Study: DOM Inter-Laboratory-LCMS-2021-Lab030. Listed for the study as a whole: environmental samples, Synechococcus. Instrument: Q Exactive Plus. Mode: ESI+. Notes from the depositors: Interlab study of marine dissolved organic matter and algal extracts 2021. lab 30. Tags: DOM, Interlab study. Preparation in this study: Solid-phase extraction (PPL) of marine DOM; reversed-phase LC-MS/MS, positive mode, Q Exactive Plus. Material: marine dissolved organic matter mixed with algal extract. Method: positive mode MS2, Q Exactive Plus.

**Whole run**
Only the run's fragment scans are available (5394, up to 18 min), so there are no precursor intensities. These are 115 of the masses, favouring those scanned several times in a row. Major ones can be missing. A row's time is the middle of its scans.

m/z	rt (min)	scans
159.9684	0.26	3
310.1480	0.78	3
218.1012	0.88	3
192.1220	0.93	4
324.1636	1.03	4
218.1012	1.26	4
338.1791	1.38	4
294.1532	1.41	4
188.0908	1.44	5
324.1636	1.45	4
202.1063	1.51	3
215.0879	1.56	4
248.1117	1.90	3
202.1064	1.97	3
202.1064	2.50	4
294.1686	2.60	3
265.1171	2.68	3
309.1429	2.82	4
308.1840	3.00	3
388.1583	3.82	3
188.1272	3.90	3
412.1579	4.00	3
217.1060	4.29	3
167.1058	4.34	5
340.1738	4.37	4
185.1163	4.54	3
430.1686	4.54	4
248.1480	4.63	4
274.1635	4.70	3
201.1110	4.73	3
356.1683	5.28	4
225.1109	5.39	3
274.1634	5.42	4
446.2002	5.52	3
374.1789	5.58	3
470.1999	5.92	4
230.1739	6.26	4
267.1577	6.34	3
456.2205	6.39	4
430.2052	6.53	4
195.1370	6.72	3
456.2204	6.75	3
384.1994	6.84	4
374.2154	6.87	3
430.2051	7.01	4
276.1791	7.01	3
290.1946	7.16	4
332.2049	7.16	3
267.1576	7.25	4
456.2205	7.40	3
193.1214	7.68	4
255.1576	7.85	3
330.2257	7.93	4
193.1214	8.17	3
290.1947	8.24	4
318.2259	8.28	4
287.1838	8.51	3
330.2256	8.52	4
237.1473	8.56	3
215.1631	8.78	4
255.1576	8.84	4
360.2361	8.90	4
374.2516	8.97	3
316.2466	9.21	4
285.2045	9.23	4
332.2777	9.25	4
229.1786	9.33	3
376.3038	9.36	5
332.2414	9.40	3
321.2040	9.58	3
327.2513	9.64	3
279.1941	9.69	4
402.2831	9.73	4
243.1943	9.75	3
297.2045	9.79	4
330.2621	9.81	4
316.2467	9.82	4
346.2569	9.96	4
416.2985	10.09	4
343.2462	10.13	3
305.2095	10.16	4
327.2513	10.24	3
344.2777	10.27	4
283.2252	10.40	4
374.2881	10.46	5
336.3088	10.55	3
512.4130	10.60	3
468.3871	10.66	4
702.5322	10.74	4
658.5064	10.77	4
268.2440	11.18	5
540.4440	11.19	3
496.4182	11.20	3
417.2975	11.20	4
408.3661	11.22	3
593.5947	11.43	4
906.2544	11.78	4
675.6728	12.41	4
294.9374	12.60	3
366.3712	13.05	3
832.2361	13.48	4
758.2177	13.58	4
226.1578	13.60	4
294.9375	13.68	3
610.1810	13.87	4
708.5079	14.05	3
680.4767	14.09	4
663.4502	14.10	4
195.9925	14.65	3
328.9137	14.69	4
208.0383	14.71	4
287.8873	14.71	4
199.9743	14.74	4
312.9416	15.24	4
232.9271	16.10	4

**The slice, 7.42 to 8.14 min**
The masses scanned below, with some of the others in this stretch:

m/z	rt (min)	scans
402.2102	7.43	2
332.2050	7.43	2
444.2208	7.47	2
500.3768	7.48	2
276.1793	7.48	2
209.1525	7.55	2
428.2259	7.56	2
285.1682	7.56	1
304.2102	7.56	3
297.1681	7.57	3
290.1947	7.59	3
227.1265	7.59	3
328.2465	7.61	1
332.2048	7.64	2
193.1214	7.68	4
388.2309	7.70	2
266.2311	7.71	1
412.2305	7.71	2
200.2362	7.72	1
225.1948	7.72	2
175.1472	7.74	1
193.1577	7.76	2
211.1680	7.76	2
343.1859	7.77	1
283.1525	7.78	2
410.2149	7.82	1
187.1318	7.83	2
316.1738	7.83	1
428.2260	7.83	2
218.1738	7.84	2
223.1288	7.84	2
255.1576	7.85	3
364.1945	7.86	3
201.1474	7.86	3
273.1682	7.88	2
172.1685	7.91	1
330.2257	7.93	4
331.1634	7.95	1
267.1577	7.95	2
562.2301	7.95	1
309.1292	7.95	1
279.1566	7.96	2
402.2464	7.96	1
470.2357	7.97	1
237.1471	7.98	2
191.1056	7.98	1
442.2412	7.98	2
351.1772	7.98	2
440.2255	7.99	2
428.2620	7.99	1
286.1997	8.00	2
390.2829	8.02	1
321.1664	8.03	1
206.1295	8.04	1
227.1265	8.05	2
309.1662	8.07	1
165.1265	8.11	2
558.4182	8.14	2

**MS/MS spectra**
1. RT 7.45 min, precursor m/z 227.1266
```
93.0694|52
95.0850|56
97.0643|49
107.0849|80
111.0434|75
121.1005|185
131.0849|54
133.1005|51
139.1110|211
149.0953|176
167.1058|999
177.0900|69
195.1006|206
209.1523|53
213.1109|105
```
Ion C12H19O4+, likely [M+H]+ of C12H18O4; structure open. Confidence 0.98.
Peak formulas, by exact mass: 93.0694 C7H9+ | 95.0850 C7H11+ | 97.0643 C6H9O+ | 107.0849 C8H11+ | 111.0434 C6H7O2+ | 121.1005 C9H13+ | 131.0849 C10H11+ | 133.1005 C10H13+ | 139.1110 C9H15O+ | 149.0953 C10H13O+ | 167.1058 C10H15O2+ | 177.0900 C11H13O2+ | 195.1006 C11H15O3+ | 213.1109 C11H17O4+

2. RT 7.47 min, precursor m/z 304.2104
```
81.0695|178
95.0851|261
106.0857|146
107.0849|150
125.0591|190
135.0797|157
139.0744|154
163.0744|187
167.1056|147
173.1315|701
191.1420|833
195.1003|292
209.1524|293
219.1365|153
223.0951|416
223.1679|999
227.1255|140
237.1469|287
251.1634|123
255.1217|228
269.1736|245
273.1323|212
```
Ion C15H30NO5+, likely [M+NH4]+ of C15H26O5; structure open. Confidence 0.96.
Peak formulas, by exact mass: 81.0695 C6H9+ | 95.0851 C7H11+ | 107.0849 C8H11+ | 125.0591 C7H9O2+ | 135.0797 C9H11O+ | 139.0744 C8H11O2+ | 163.0744 C10H11O2+ | 167.1056 C10H15O2+ | 173.1315 C13H17+ | 191.1420 C13H19O+ | 209.1524 C13H21O2+ | 219.1365 C14H19O2+ | 223.1679 C14H23O2+ | 237.1469 C14H21O3+ | 251.1634 C15H23O3+ | 269.1736 C15H25O4+

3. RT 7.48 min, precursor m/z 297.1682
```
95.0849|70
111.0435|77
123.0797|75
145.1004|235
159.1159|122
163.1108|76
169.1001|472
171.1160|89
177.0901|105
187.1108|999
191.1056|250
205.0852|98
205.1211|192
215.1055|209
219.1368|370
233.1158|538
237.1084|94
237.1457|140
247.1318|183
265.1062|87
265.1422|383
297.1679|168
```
Ion formula C16H25O5+; adduct and structure open. Confidence 1.00.
Peak formulas, by exact mass: 95.0849 C7H11+ | 111.0435 C6H7O2+ | 123.0797 C8H11O+ | 145.1004 C11H13+ | 159.1159 C12H15+ | 163.1108 C11H15O+ | 169.1001 C13H13+ | 171.1160 C13H15+ | 177.0901 C11H13O2+ | 187.1108 C13H15O+ | 191.1056 C12H15O2+ | 205.1211 C13H17O2+ | 215.1055 C14H15O2+ | 219.1368 C14H19O2+ | 233.1158 C14H17O3+ | 247.1318 C15H19O3+ | 265.1422 C15H21O4+ | 297.1679 precursor

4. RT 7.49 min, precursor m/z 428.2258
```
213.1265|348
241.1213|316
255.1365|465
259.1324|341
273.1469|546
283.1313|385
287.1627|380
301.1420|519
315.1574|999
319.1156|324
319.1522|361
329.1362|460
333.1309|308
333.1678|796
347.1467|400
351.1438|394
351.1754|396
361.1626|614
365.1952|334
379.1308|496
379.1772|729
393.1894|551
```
Ion C21H34NO8+, likely [M+NH4]+ of C21H30O8; structure open. Confidence 0.94.
Peak formulas, by exact mass: 213.1265 C15H17O+ | 283.1313 C18H19O3+ | 287.1627 C18H23O3+ | 301.1420 C18H21O4+ | 315.1574 C19H23O4+ | 319.1522 C18H23O5+ | 329.1362 C19H21O5+ | 333.1309 C18H21O6+ | 333.1678 C19H25O5+ | 347.1467 C19H23O6+ | 361.1626 C20H25O6+ | 393.1894 C21H29O7+

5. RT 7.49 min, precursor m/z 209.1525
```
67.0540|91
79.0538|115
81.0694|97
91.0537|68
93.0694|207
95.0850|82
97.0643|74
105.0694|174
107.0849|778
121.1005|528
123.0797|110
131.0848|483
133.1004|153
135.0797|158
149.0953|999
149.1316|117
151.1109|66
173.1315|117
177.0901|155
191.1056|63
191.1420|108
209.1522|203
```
Ion formula C13H21O2+; adduct and structure open. Confidence 1.00.
Peak formulas, by exact mass: 67.0540 C5H7+ | 79.0538 C6H7+ | 81.0694 C6H9+ | 91.0537 C7H7+ | 93.0694 C7H9+ | 95.0850 C7H11+ | 97.0643 C6H9O+ | 105.0694 C8H9+ | 107.0849 C8H11+ | 121.1005 C9H13+ | 123.0797 C8H11O+ | 131.0848 C10H11+ | 133.1004 C10H13+ | 135.0797 C9H11O+ | 149.0953 C10H13O+ | 149.1316 C11H17+ | 151.1109 C10H15O+ | 173.1315 C13H17+ | 191.1420 C13H19O+ | 209.1522 precursor

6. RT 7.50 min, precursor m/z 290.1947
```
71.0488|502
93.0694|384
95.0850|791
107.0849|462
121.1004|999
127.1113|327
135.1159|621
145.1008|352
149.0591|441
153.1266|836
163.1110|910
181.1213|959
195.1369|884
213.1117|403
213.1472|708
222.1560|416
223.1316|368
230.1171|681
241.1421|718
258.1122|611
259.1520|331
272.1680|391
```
Ion C14H28NO5+, likely [M+NH4]+ of C14H24O5; structure open. Confidence 0.95.
Peak formulas, by exact mass: 71.0488 C4H7O+ | 93.0694 C7H9+ | 95.0850 C7H11+ | 107.0849 C8H11+ | 121.1004 C9H13+ | 127.1113 C8H15O+ | 135.1159 C10H15+ | 145.1008 C11H13+ | 149.0591 C9H9O2+ | 153.1266 C10H17O+ | 163.1110 C11H15O+ | 181.1213 C11H17O2+ | 195.1369 C12H19O2+ | 213.1117 C11H17O4+ | 213.1472 C12H21O3+ | 223.1316 C13H19O3+ | 241.1421 C13H21O4+ | 259.1520 C13H23O5+

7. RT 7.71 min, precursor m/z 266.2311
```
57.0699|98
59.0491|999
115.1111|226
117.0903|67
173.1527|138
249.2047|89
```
Tentatively Tri(propylene glycol) butyl ether, CCCCOCC(C)OCC(C)OCC(C)O or a related isomer (C13H28O4, [M+NH4]+). Confidence 0.56.
Peak formulas, by exact mass: 57.0699 C4H9+ | 59.0491 C3H7O+ | 115.1111 C7H15O+ | 117.0903 C6H13O2+ | 173.1527 C10H21O2+ | 249.2047 C13H29O4+
Possible structures for C13H28O4 [M+NH4]+ (probability): Tri(propylene glycol) butyl ether, CCCCOCC(C)OCC(C)OCC(C)O, p=0.37 | 3-[3-(3-butoxypropoxy)propoxy]propan-1-ol, CCCCOCCCOCCCOCCCO, p=0.14 | other, p=0.49

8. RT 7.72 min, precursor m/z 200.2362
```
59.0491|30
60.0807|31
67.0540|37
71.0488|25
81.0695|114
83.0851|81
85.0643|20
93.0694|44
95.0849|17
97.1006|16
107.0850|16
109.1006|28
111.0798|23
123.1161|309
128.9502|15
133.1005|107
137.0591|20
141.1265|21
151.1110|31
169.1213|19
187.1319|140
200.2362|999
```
Tentative composition C13H30N+.

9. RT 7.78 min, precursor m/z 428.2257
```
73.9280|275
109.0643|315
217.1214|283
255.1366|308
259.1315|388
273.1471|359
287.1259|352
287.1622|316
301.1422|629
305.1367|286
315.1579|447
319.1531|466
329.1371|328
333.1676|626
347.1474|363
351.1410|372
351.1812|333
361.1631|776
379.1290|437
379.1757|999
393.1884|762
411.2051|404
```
Ion C21H34NO8+, likely [M+NH4]+ of C21H30O8; structure open. Confidence 0.96.
Peak formulas, by exact mass: 109.0643 C7H9O+ | 217.1214 C14H17O2+ | 287.1622 C18H23O3+ | 301.1422 C18H21O4+ | 315.1579 C19H23O4+ | 319.1531 C18H23O5+ | 329.1371 C19H21O5+ | 333.1676 C19H25O5+ | 347.1474 C19H23O6+ | 351.1410 C18H23O7+ | 361.1631 C20H25O6+ | 393.1884 C21H29O7+

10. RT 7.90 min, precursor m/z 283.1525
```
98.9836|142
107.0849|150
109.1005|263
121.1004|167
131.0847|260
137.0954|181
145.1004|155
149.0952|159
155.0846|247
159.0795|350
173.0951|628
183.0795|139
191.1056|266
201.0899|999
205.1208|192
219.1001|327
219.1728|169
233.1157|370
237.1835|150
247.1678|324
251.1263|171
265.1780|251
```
Ion C15H23O5+, likely [M+H]+ of C15H22O5; structure open. Confidence 0.86.
Peak formulas, by exact mass: 107.0849 C8H11+ | 109.1005 C8H13+ | 121.1004 C9H13+ | 131.0847 C10H11+ | 137.0954 C9H13O+ | 145.1004 C11H13+ | 149.0952 C10H13O+ | 155.0846 C12H11+ | 173.0951 C12H13O+ | 183.0795 C13H11O+ | 191.1056 C12H15O2+ | 201.0899 C13H13O2+ | 205.1208 C13H17O2+ | 219.1001 C13H15O3+ | 233.1157 C14H17O3+ | 251.1263 C14H19O4+

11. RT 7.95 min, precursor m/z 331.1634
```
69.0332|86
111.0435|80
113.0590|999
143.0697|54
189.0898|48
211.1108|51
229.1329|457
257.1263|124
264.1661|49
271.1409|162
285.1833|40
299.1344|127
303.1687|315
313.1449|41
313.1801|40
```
Tentative composition C18H23N2O4+. Confidence 0.70.
Peak formulas, by exact mass: 69.0332 C4H5O+ | 111.0435 C6H7O2+ | 113.0590 C6H9O2+ | 143.0697 C7H11O3+ | 189.0898 C12H13O2+ | 211.1108 C15H15O+ | 229.1329 C14H17N2O+ | 257.1263 C15H17N2O2+ | 303.1687 C17H23N2O3+

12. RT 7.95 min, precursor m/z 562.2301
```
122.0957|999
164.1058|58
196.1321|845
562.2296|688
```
Low-mass fragments fit 164.1058 C10H14NO+, 122.0957 C8H12N+. Ranked ion formulas (unconfirmed): C21H40NO16+ 0.31. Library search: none.

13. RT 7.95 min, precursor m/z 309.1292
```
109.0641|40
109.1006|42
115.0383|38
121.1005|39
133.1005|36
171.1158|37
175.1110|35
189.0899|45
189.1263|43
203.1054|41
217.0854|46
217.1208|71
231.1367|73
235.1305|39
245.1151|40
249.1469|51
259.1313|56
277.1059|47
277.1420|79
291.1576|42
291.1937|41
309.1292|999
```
Ion formula C14H22NaO6+; adduct and structure open. Another ion of the same compound would help confirm this. Confidence 0.98.
Peak formulas, by exact mass: 109.0641 C7H9O+ | 109.1006 C8H13+ | 115.0383 C5H7O3+ | 121.1005 C9H13+ | 133.1005 C10H13+ | 171.1158 C13H15+ | 175.1110 C12H15O+ | 189.0899 C12H13O2+ | 189.1263 C13H17O+ | 203.1054 C13H15O2+ | 217.0854 C13H13O3+ | 217.1208 C14H17O2+ | 309.1292 precursor

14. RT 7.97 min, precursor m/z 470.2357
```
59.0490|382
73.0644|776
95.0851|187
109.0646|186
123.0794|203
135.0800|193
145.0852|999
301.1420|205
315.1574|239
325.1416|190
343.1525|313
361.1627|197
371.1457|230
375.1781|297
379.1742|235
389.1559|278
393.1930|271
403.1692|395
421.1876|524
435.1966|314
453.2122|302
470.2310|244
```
Ion C23H36NO9+, likely [M+NH4]+ of C23H32O9; structure open. Confidence 0.85.
Peak formulas, by exact mass: 59.0490 C3H7O+ | 73.0644 C4H9O+ | 95.0851 C7H11+ | 109.0646 C7H9O+ | 123.0794 C8H11O+ | 135.0800 C9H11O+ | 145.0852 C7H13O3+ | 325.1416 C20H21O4+ | 343.1525 C20H23O5+ | 361.1627 C20H25O6+ | 375.1781 C21H27O6+ | 470.2310 precursor

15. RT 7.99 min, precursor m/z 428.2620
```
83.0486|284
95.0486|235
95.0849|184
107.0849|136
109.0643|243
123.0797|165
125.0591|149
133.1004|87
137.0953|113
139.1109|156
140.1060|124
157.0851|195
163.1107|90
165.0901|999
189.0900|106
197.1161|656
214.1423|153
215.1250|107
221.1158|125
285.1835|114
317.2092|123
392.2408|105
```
Ion C22H38NO7+, likely [M+H]+ of C22H37NO7; structure open. Confidence 0.89.
Peak formulas, by exact mass: 83.0486 C5H7O+ | 95.0486 C6H7O+ | 95.0849 C7H11+ | 107.0849 C8H11+ | 109.0643 C7H9O+ | 123.0797 C8H11O+ | 125.0591 C7H9O2+ | 133.1004 C10H13+ | 137.0953 C9H13O+ | 139.1109 C9H15O+ | 140.1060 C8H14NO+ | 157.0851 C8H13O3+ | 163.1107 C11H15O+ | 165.0901 C10H13O2+ | 189.0900 C12H13O2+ | 197.1161 C11H17O3+ | 214.1423 C11H20NO3+ | 221.1158 C13H17O3+ | 285.1835 C19H25O2+ | 317.2092 C20H29O3+ | 392.2408 C22H34NO5+

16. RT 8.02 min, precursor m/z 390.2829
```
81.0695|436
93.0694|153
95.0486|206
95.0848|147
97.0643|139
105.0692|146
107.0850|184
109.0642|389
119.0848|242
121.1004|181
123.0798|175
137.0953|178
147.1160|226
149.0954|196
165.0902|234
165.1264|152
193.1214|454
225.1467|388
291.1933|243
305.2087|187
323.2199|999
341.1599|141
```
Ion C20H40NO6+, likely [M+NH4]+ of C20H36O6; structure open. Confidence 0.88.
Peak formulas, by exact mass: 81.0695 C6H9+ | 93.0694 C7H9+ | 95.0486 C6H7O+ | 95.0848 C7H11+ | 97.0643 C6H9O+ | 105.0692 C8H9+ | 107.0850 C8H11+ | 109.0642 C7H9O+ | 119.0848 C9H11+ | 121.1004 C9H13+ | 123.0798 C8H11O+ | 137.0953 C9H13O+ | 147.1160 C11H15+ | 149.0954 C10H13O+ | 165.0902 C10H13O2+ | 165.1264 C11H17O+ | 193.1214 C12H17O2+ | 291.1933 C18H27O3+ | 305.2087 C19H29O3+ | 323.2199 C19H31O4+

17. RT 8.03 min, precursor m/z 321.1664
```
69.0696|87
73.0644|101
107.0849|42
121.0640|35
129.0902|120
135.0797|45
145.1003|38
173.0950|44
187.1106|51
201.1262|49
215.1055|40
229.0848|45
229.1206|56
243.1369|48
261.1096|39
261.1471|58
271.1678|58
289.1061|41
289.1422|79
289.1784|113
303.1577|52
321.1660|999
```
Tentative composition C16H26NaO5+. Another ion of the same compound would help confirm this. Confidence 0.74.
Peak formulas, by exact mass: 69.0696 C5H9+ | 73.0644 C4H9O+ | 107.0849 C8H11+ | 121.0640 C8H9O+ | 129.0902 C7H13O2+ | 135.0797 C9H11O+ | 145.1003 C11H13+ | 173.0950 C12H13O+ | 187.1106 C13H15O+ | 201.1262 C14H17O+ | 215.1055 C14H15O2+ | 229.1206 C15H17O2+ | 243.1369 C16H19O2+ | 261.1471 C16H21O3+ | 321.1660 precursor

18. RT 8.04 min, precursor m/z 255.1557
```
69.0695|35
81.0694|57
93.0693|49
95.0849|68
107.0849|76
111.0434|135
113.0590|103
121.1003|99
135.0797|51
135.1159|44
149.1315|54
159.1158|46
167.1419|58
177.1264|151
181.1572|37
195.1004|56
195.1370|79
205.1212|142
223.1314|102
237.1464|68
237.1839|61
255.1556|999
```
Low-mass fragments fit 69.0695 C5H9+. No confident formula. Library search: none.

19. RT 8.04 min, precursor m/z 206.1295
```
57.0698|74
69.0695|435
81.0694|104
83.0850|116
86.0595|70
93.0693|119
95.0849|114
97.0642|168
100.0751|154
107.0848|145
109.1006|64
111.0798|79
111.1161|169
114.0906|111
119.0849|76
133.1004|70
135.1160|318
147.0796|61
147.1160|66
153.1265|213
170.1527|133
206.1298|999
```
Losses from the precursor: HCl to 170.1527. Low-mass fragments fit 170.1527 C10H20NO+, 153.1265 C10H17O+, 147.1160 C11H15+, 135.1160 C10H15+, 133.1004 C10H13+, 119.0849 C9H11+, 114.0906 C6H12NO+, 111.1161 C8H15+, 111.0798 C7H11O+, 109.1006 C8H13+, 107.0848 C8H11+, 100.0751 C5H10NO+, 97.0642 C6H9O+, 95.0849 C7H11+, 93.0693 C7H9+, 86.0595 C4H8NO+, 83.0850 C6H11+, 81.0694 C6H9+, 69.0695 C5H9+, 57.0698 C4H9+. No confident formula. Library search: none.

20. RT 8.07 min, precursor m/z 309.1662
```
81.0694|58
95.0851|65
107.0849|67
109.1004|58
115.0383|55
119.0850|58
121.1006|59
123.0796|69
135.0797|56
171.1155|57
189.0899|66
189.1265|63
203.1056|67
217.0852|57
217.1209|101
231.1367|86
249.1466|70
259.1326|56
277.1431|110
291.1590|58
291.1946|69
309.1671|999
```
Ion C15H26NaO5+, likely [M+Na]+ of C15H26O5; structure open. Another ion of the same compound would help confirm this. Confidence 0.89.
Peak formulas, by exact mass: 81.0694 C6H9+ | 95.0851 C7H11+ | 107.0849 C8H11+ | 109.1004 C8H13+ | 115.0383 C5H7O3+ | 119.0850 C9H11+ | 121.1006 C9H13+ | 123.0796 C8H11O+ | 135.0797 C9H11O+ | 171.1155 C13H15+ | 189.0899 C12H13O2+ | 189.1265 C13H17O+ | 203.1056 C13H15O2+ | 217.1209 C14H17O2+ | 231.1367 C15H19O2+ | 249.1466 C15H21O3+ | 309.1671 precursor

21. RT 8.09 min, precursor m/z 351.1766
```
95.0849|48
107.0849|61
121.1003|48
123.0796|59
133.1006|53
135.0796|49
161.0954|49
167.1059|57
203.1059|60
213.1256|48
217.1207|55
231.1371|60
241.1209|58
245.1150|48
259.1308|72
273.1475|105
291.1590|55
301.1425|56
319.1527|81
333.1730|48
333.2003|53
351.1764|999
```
Tentative composition C17H28NaO6+. Another ion of the same compound would help confirm this. Confidence 0.70.
Peak formulas, by exact mass: 95.0849 C7H11+ | 107.0849 C8H11+ | 121.1003 C9H13+ | 123.0796 C8H11O+ | 133.1006 C10H13+ | 135.0796 C9H11O+ | 161.0954 C11H13O+ | 167.1059 C10H15O2+ | 213.1256 C15H17O+ | 217.1207 C14H17O2+ | 231.1371 C15H19O2+ | 241.1209 C16H17O2+ | 245.1150 C15H17O3+ | 259.1308 C16H19O3+ | 273.1475 C17H21O3+ | 351.1764 precursor

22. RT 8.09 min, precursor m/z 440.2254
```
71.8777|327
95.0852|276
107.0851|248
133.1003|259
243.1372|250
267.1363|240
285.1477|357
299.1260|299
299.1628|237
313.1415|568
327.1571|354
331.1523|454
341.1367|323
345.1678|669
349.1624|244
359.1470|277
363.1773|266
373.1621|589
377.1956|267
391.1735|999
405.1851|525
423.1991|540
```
Ion C22H34NO8+, likely [M+NH4]+ of C22H30O8; structure open. Confidence 0.95.
Peak formulas, by exact mass: 95.0852 C7H11+ | 107.0851 C8H11+ | 133.1003 C10H13+ | 243.1372 C16H19O2+ | 299.1628 C19H23O3+ | 313.1415 C19H21O4+ | 327.1571 C20H23O4+ | 331.1523 C19H23O5+ | 341.1367 C20H21O5+ | 345.1678 C20H25O5+ | 349.1624 C19H25O6+ | 359.1470 C20H23O6+ | 363.1773 C20H27O6+ | 373.1621 C21H25O6+ | 391.1735 C21H27O7+ | 423.1991 C22H31O8+

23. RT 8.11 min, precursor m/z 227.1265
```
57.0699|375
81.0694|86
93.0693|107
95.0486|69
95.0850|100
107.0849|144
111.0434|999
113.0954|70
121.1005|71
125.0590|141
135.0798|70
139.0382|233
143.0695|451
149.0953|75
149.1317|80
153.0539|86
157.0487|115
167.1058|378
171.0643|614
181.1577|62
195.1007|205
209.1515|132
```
Ion formula C12H19O4+; adduct and structure open. May be an in-source fragment. Confidence 1.00.
Peak formulas, by exact mass: 57.0699 C4H9+ | 81.0694 C6H9+ | 93.0693 C7H9+ | 95.0486 C6H7O+ | 95.0850 C7H11+ | 107.0849 C8H11+ | 111.0434 C6H7O2+ | 113.0954 C7H13O+ | 121.1005 C9H13+ | 125.0590 C7H9O2+ | 135.0798 C9H11O+ | 139.0382 C7H7O3+ | 143.0695 C7H11O3+ | 149.0953 C10H13O+ | 149.1317 C11H17+ | 153.0539 C8H9O3+ | 157.0487 C7H9O4+ | 167.1058 C10H15O2+ | 171.0643 C8H11O4+ | 195.1007 C11H15O3+

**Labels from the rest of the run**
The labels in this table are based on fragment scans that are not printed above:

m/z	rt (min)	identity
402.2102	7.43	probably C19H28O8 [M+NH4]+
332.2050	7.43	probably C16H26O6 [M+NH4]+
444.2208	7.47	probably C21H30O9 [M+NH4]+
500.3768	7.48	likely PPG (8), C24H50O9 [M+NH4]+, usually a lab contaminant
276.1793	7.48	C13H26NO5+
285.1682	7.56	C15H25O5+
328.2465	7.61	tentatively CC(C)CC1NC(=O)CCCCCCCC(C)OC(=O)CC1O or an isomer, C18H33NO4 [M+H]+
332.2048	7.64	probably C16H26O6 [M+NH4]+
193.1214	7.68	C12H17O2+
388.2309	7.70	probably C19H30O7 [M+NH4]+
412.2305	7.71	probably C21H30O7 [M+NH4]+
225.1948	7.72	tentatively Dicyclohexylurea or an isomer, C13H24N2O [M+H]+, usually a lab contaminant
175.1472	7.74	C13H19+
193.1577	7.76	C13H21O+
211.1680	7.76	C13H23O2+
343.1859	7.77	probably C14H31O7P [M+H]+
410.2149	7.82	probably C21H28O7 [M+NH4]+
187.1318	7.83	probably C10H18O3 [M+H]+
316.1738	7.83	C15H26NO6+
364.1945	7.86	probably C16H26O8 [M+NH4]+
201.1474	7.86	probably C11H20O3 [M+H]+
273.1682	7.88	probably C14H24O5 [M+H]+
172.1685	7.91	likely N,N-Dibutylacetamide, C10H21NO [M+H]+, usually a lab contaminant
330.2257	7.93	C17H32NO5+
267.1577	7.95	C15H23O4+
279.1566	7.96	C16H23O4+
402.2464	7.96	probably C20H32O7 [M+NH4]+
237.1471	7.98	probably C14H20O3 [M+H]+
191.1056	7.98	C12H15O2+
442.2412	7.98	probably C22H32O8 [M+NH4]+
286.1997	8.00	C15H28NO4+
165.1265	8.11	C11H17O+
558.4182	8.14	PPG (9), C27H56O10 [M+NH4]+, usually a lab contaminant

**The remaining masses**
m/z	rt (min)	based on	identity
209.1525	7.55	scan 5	C13H21O2+
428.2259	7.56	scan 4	probably C21H30O8 [M+NH4]+
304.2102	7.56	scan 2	probably C15H26O5 [M+NH4]+
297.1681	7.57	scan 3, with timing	probably [M+H-H2O]+ of the molecule that gives 332.2048 (C16H26O6)
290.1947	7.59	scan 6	probably C14H24O5 [M+NH4]+
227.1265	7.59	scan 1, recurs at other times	probably C12H18O4 [M+H]+ (perhaps background, or a peak's tail)
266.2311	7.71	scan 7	tentatively Tri(propylene glycol) butyl ether or an isomer, C13H28O4 [M+NH4]+, usually a lab contaminant
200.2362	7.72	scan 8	tentatively C13H30N+
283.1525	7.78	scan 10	probably C15H22O5 [M+H]+
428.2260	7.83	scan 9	probably C21H30O8 [M+NH4]+
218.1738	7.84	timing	probably [M+NH4]+ of the molecule that gives 201.1474 (C11H20O3)
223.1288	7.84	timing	probably [M+Na]+ of the molecule that gives 201.1474 (C11H20O3)
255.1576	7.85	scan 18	unlabelled
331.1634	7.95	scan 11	tentatively C18H23N2O4+
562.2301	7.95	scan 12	unlabelled
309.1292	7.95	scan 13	probably C14H22NaO6+
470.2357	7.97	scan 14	probably C23H32O9 [M+NH4]+
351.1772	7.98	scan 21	tentatively C17H28NaO6+
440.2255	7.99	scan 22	probably C22H30O8 [M+NH4]+
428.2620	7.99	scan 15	probably C22H37NO7 [M+H]+
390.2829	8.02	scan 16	probably C20H36O6 [M+NH4]+
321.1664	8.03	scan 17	tentatively C16H26NaO5+
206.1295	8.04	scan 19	unlabelled
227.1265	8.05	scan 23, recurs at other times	C12H19O4+ (perhaps background, or a peak's tail)
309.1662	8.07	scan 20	probably C15H26O5 [M+Na]+

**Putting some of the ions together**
- At 7.64 min, 2 masses probably come from one molecule, C16H26O6: 332.2048 [M+NH4]+ and 297.1681 [M+H-H2O]+.
- At 7.86 min, 3 masses probably come from one molecule, C11H20O3: 201.1474 [M+H]+, 223.1288 [M+Na]+ and 218.1738 [M+NH4]+.